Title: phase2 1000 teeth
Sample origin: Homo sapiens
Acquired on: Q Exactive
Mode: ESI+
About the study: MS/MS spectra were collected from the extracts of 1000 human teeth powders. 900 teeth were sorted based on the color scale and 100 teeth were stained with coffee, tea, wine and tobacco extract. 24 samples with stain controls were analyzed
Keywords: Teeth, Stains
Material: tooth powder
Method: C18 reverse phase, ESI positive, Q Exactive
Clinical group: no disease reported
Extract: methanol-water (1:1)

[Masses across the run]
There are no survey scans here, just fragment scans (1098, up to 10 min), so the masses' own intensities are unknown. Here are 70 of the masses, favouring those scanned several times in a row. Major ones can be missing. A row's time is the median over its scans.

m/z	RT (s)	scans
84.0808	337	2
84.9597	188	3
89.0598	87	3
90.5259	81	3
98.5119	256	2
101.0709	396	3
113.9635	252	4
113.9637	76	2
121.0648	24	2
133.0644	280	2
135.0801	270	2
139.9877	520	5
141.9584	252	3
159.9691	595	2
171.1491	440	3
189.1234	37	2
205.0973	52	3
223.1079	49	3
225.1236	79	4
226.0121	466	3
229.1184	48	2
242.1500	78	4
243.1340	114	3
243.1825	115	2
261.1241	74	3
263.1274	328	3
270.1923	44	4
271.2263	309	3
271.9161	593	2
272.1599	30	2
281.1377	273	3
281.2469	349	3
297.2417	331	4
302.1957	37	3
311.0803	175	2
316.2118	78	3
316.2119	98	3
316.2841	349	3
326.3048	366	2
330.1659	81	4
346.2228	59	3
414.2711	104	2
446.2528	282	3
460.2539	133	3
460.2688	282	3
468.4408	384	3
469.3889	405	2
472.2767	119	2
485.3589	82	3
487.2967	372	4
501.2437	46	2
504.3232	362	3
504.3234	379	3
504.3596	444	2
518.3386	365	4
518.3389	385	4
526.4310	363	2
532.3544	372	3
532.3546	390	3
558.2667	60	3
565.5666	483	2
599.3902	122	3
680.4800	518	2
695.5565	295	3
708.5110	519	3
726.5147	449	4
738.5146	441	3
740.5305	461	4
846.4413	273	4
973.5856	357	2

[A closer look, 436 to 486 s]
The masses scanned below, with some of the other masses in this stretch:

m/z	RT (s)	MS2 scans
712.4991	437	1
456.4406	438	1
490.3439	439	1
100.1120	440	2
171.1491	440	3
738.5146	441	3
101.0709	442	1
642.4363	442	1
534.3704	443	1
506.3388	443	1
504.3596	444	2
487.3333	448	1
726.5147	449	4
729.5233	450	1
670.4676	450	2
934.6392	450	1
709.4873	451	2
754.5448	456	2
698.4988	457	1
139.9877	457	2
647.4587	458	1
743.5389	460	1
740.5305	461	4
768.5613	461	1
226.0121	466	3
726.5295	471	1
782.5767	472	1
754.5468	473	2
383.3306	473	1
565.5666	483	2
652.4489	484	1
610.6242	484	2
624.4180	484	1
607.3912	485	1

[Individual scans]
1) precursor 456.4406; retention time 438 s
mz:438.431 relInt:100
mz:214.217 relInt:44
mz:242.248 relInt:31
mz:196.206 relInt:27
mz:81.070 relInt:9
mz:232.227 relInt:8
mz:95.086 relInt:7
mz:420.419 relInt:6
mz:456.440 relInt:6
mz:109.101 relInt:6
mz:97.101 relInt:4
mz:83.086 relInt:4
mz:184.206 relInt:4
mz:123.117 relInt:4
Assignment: Tentatively the lipid Cer 28:0;O2 (C28H57NO3, [M+H]+). Estimated probability 0.61.
Annotated peaks:
81.070 = C6H9+
83.086 = C6H11+
95.086 = C7H11+
97.101 = C7H13+
109.101 = C8H13+
196.206 = C13H26N+
214.217 = C13H28NO+
232.227 = C13H30NO2+
242.248 = C15H32NO+
420.419 = C28H54NO+ (loss of 2 H2O)
438.431 = C28H56NO2+ (loss of H2O)
456.440 = precursor

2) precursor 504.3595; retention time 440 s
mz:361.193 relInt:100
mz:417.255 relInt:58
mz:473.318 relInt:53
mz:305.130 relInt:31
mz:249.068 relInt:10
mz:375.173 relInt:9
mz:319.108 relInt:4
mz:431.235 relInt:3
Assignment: Losses from the precursor: CH5N to 473.318. Tentative formulas, best first: C30H51NO3P+ 0.12.

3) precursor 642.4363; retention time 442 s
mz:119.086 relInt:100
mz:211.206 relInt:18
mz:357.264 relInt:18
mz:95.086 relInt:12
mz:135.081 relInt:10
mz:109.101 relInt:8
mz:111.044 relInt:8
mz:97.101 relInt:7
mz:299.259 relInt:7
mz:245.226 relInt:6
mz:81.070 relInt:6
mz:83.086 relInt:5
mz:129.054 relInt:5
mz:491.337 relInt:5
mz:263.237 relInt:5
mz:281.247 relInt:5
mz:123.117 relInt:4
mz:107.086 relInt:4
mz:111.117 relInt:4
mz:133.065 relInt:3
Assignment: Low-mass fragments fit 119.086 C9H11+, 109.101 C8H13+, 97.101 C7H13+, 95.086 C7H11+, 83.086 C6H11+, 81.070 C6H9+. Tentative formulas, best first: C38H60NO7+ 0.50.

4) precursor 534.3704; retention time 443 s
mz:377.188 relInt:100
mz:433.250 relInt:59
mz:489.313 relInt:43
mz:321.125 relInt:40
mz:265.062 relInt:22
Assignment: Losses from the precursor: C2H7N to 489.313. Tentative formulas, best first: C31H53NO4P+ 0.26.

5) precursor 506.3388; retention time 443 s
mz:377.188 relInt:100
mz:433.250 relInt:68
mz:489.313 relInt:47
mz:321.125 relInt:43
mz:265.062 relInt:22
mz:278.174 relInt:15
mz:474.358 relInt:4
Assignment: [M+NH4]+ of C29H45O4P; best candidate, uncertain: bis(2,4-ditert-butylphenyl) methyl phosphate, COP(=O)(Oc1ccc(C(C)(C)C)cc1C(C)(C)C)Oc1ccc(C(C)(C)C)cc1C(C)(C)C. Estimated probability 0.64.
Annotated peaks:
265.062 = C13H14O4P+
321.125 = C17H22O4P+
377.188 = C21H30O4P+
433.250 = C25H38O4P+ (loss of C4H11N)
489.313 = C29H46O4P+ (loss of NH3)
Ranked candidates for C29H45O4P [M+NH4]+:
bis(2,4-ditert-butylphenyl) methyl phosphate, COP(=O)(Oc1ccc(C(C)(C)C)cc1C(C)(C)C)Oc1ccc(C(C)(C)C)cc1C(C)(C)C: 64%
none of these: 36%

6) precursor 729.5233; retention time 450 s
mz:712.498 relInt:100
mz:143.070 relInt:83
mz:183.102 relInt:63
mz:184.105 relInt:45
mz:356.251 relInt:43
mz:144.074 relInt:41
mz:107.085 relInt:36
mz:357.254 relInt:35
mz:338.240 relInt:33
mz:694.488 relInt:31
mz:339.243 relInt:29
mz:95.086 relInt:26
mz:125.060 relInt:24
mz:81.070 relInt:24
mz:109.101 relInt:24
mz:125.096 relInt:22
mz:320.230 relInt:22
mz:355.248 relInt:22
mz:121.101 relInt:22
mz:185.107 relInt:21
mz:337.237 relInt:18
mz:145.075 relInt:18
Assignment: Losses from the precursor: NH3 to 712.498, H2O + NH3 to 694.488. Low-mass fragments fit 121.101 C9H13+, 109.101 C8H13+, 107.085 C8H11+, 95.086 C7H11+, 81.070 C6H9+.

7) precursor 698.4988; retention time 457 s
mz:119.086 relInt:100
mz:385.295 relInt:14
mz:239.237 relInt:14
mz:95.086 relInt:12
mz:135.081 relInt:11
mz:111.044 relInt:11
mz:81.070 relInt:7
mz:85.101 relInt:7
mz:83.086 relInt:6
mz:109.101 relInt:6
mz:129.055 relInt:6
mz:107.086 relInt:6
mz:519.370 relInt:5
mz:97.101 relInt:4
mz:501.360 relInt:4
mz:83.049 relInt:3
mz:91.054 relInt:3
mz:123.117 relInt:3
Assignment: Low-mass fragments fit 119.086 C9H11+, 109.101 C8H13+, 107.086 C8H11+, 95.086 C7H11+, 85.101 C6H13+, 83.086 C6H11+, 81.070 C6H9+. Tentative formulas, best first: C42H68NO7+ 0.36.

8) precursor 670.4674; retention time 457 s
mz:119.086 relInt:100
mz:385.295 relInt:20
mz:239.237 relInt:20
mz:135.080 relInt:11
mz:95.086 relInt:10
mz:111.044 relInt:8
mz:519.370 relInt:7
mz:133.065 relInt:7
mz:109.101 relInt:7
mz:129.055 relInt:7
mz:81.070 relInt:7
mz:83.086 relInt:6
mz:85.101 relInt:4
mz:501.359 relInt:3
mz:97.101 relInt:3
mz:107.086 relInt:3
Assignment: C40H64NO7+; most likely C40H60O7 as [M+NH4]+. No structure assigned. Estimated probability 0.79.
Annotated peaks:
81.070 = C6H9+
83.086 = C6H11+
85.101 = C6H13+
95.086 = C7H11+
109.101 = C8H13+
111.044 = C6H7O2+
119.086 = C9H11+
129.055 = C6H9O3+
133.065 = C9H9O+
135.080 = C9H11O+
239.237 = C16H31O+
385.295 = C22H41O5+
519.370 = C31H51O6+

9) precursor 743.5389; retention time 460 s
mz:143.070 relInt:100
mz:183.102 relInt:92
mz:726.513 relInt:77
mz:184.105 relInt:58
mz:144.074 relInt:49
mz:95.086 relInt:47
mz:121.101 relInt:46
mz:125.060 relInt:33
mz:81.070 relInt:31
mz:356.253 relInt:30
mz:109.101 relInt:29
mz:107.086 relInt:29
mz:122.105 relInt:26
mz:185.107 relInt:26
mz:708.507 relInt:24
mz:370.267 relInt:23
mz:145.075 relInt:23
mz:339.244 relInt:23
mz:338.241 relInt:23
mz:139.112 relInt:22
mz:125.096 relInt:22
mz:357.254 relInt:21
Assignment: Ion formula probably C40H75N2O10+. Another ion of the same compound would help confirm this. Estimated probability 0.60.
Annotated peaks:
81.070 = C6H9+
95.086 = C7H11+
107.086 = C8H11+
109.101 = C8H13+
121.101 = C9H13+
125.060 = C7H9O2+
125.096 = C8H13O+
139.112 = C9H15O+
143.070 = C7H11O3+
183.102 = C10H15O3+
339.244 = C22H31N2O+
357.254 = C22H33N2O2+
370.267 = C28H34+•
708.507 = C40H70NO9+ (loss of H2O + NH3)
726.513 = C40H72NO10+ (loss of NH3)

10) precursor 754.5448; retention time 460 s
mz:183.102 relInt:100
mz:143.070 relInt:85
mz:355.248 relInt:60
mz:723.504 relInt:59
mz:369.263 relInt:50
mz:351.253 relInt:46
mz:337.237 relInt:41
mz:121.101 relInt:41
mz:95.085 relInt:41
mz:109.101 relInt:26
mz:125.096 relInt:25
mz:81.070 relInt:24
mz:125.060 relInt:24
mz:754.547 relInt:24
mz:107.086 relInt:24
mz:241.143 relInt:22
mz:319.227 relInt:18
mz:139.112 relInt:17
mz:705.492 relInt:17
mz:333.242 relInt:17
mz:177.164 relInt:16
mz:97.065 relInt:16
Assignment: Ion formula probably C42H76NO10+. Estimated probability 0.59.
Annotated peaks:
81.070 = C6H9+
95.085 = C7H11+
97.065 = C6H9O+
107.086 = C8H11+
109.101 = C8H13+
121.101 = C9H13+
125.060 = C7H9O2+
125.096 = C8H13O+
139.112 = C9H15O+
143.070 = C7H11O3+
177.164 = C13H21+
183.102 = C10H15O3+
241.143 = C13H21O4+
319.227 = C20H31O3+
333.242 = C21H33O3+
337.237 = C20H33O4+
351.253 = C21H35O4+
355.248 = C20H35O5+
369.263 = C21H37O5+
705.492 = C41H69O9+
723.504 = C41H71O10+ (loss of CH5N)
754.547 = precursor

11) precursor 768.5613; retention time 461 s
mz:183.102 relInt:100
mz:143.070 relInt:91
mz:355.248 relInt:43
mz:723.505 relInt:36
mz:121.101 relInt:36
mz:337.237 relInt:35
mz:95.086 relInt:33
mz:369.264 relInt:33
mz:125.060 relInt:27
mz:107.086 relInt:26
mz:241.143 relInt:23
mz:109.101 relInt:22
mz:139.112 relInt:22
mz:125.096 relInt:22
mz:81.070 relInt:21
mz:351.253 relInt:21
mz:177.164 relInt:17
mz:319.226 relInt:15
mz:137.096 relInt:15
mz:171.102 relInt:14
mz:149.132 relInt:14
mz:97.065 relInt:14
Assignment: Tentatively CCC(C(=O)C(C)C(O)C(C)C1OC(C)(C(CC)C(=O)O)CCC1C)C1OC2(CCCC3(CCC(C)(C4CCC(O)(CC)C(C)O4)O3)O2)C(C)CC1C or a related isomer (C43H74O10, [M+NH4]+). Estimated probability 0.50. Class: Prenol lipids.
Annotated peaks:
81.070 = C6H9+
95.086 = C7H11+
97.065 = C6H9O+
107.086 = C8H11+
109.101 = C8H13+
121.101 = C9H13+
125.060 = C7H9O2+
125.096 = C8H13O+
137.096 = C9H13O+
139.112 = C9H15O+
143.070 = C7H11O3+
149.132 = C11H17+
171.102 = C9H15O3+
177.164 = C13H21+
183.102 = C10H15O3+
241.143 = C13H21O4+
319.226 = C20H31O3+
337.237 = C20H33O4+
351.253 = C21H35O4+
355.248 = C20H35O5+
369.264 = C21H37O5+
723.505 = C41H71O10+ (loss of C2H7N)

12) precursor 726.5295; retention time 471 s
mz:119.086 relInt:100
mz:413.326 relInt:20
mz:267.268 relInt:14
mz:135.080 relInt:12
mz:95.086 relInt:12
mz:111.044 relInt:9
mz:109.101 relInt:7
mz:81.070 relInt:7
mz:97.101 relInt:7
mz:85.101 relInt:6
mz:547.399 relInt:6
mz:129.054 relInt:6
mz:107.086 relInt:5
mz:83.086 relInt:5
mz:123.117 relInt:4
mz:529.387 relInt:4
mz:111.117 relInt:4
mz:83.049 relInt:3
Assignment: Low-mass fragments fit 119.086 C9H11+, 109.101 C8H13+, 97.101 C7H13+, 95.086 C7H11+, 85.101 C6H13+, 81.070 C6H9+. Tentative formulas, best first: C44H72NO7+ 0.38.

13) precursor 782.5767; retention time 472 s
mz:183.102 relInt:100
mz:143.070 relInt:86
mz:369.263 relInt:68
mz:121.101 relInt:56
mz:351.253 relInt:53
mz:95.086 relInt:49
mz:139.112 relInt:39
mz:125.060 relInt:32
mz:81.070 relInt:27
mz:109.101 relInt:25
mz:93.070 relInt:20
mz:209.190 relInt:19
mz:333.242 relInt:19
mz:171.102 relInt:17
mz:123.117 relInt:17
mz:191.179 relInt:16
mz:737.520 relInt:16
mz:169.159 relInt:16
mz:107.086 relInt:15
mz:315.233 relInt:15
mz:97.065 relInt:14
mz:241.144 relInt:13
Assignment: C44H80NO10+; most likely C44H76O10 as [M+NH4]+. No structure assigned. Estimated probability 0.76.
Annotated peaks:
81.070 = C6H9+
93.070 = C7H9+
95.086 = C7H11+
97.065 = C6H9O+
107.086 = C8H11+
109.101 = C8H13+
121.101 = C9H13+
123.117 = C9H15+
125.060 = C7H9O2+
139.112 = C9H15O+
143.070 = C7H11O3+
169.159 = C11H21O+
171.102 = C9H15O3+
183.102 = C10H15O3+
191.179 = C14H23+
209.190 = C14H25O+
241.144 = C13H21O4+
315.233 = C21H31O2+
333.242 = C21H33O3+
351.253 = C21H35O4+
369.263 = C21H37O5+
737.520 = C42H73O10+ (loss of C2H7N)

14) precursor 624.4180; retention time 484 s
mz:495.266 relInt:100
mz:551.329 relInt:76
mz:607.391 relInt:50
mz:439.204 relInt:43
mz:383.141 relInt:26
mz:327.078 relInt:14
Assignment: Ion formula probably C38H59NO4P+. Estimated probability 0.64.
Annotated peaks:
327.078 = C18H16O4P+
383.141 = C22H24O4P+
439.204 = C26H32O4P+
495.266 = C30H40O4P+
551.329 = C34H48O4P+ (loss of C4H11N)
607.391 = C38H56O4P+ (loss of NH3)
Ranked candidates for C38H55O4P [M+NH4]+:
CC(C)(C)c1ccc(OP(=O)(Oc2ccc(C(C)(C)C)cc2C(C)(C)C)Oc2ccc(C(C)(C)C)cc2C(C)(C)C)cc1 (in silico): 17%
none of these: 83%

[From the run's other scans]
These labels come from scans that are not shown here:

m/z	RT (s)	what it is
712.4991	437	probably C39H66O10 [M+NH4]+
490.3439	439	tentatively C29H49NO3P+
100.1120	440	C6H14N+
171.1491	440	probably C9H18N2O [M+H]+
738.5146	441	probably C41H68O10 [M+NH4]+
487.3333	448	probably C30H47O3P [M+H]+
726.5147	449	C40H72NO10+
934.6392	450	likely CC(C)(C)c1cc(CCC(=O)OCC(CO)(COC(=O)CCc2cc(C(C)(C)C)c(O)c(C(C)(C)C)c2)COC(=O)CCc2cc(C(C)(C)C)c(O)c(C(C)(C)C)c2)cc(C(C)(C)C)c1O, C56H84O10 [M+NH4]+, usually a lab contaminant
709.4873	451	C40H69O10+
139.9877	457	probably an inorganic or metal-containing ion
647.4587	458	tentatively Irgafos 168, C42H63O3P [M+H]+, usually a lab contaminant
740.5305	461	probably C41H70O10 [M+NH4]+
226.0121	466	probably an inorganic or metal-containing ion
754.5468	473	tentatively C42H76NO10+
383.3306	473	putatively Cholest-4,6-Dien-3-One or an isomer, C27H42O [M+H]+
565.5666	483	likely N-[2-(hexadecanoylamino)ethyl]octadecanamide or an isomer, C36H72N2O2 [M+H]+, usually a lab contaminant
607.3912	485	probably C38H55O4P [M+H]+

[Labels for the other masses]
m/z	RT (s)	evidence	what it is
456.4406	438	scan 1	tentatively Cer 28:0;O2, C28H57NO3 [M+H]+
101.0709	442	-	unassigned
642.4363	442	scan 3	unassigned
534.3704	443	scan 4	unassigned
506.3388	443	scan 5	tentatively bis(2,4-ditert-butylphenyl) methyl phosphate, C29H45O4P [M+NH4]+, usually a lab contaminant
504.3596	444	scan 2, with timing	probably [M+NH4]+ of the molecule that gives 487.3333 (C30H47O3P)
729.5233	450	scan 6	unassigned
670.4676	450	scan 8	probably C40H60O7 [M+NH4]+
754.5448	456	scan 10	tentatively C42H76NO10+
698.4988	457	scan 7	unassigned
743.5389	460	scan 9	tentatively C40H75N2O10+
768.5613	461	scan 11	tentatively CCC(C(=O)C(C)C(O)C(C)C1OC(C)(C(CC)C(=O)O)CCC1C)C1OC2(CCCC3(CCC(C)(C4CCC(O)(CC)C(C)O4)O3)O2)C(C)CC1C or an isomer, C43H74O10 [M+NH4]+
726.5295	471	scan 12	unassigned
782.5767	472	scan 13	probably C44H76O10 [M+NH4]+
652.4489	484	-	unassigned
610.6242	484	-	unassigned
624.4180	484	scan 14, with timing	probably [M+NH4]+ of the molecule that gives 607.3912 (C38H55O4P)

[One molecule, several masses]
- At 448 s, 2 masses probably come from one molecule, C30H47O3P: 487.3333 [M+H]+ and 504.3596 [M+NH4]+.
- At 485 s, 2 masses probably come from one molecule, C38H55O4P: 607.3912 [M+H]+ and 624.4180 [M+NH4]+.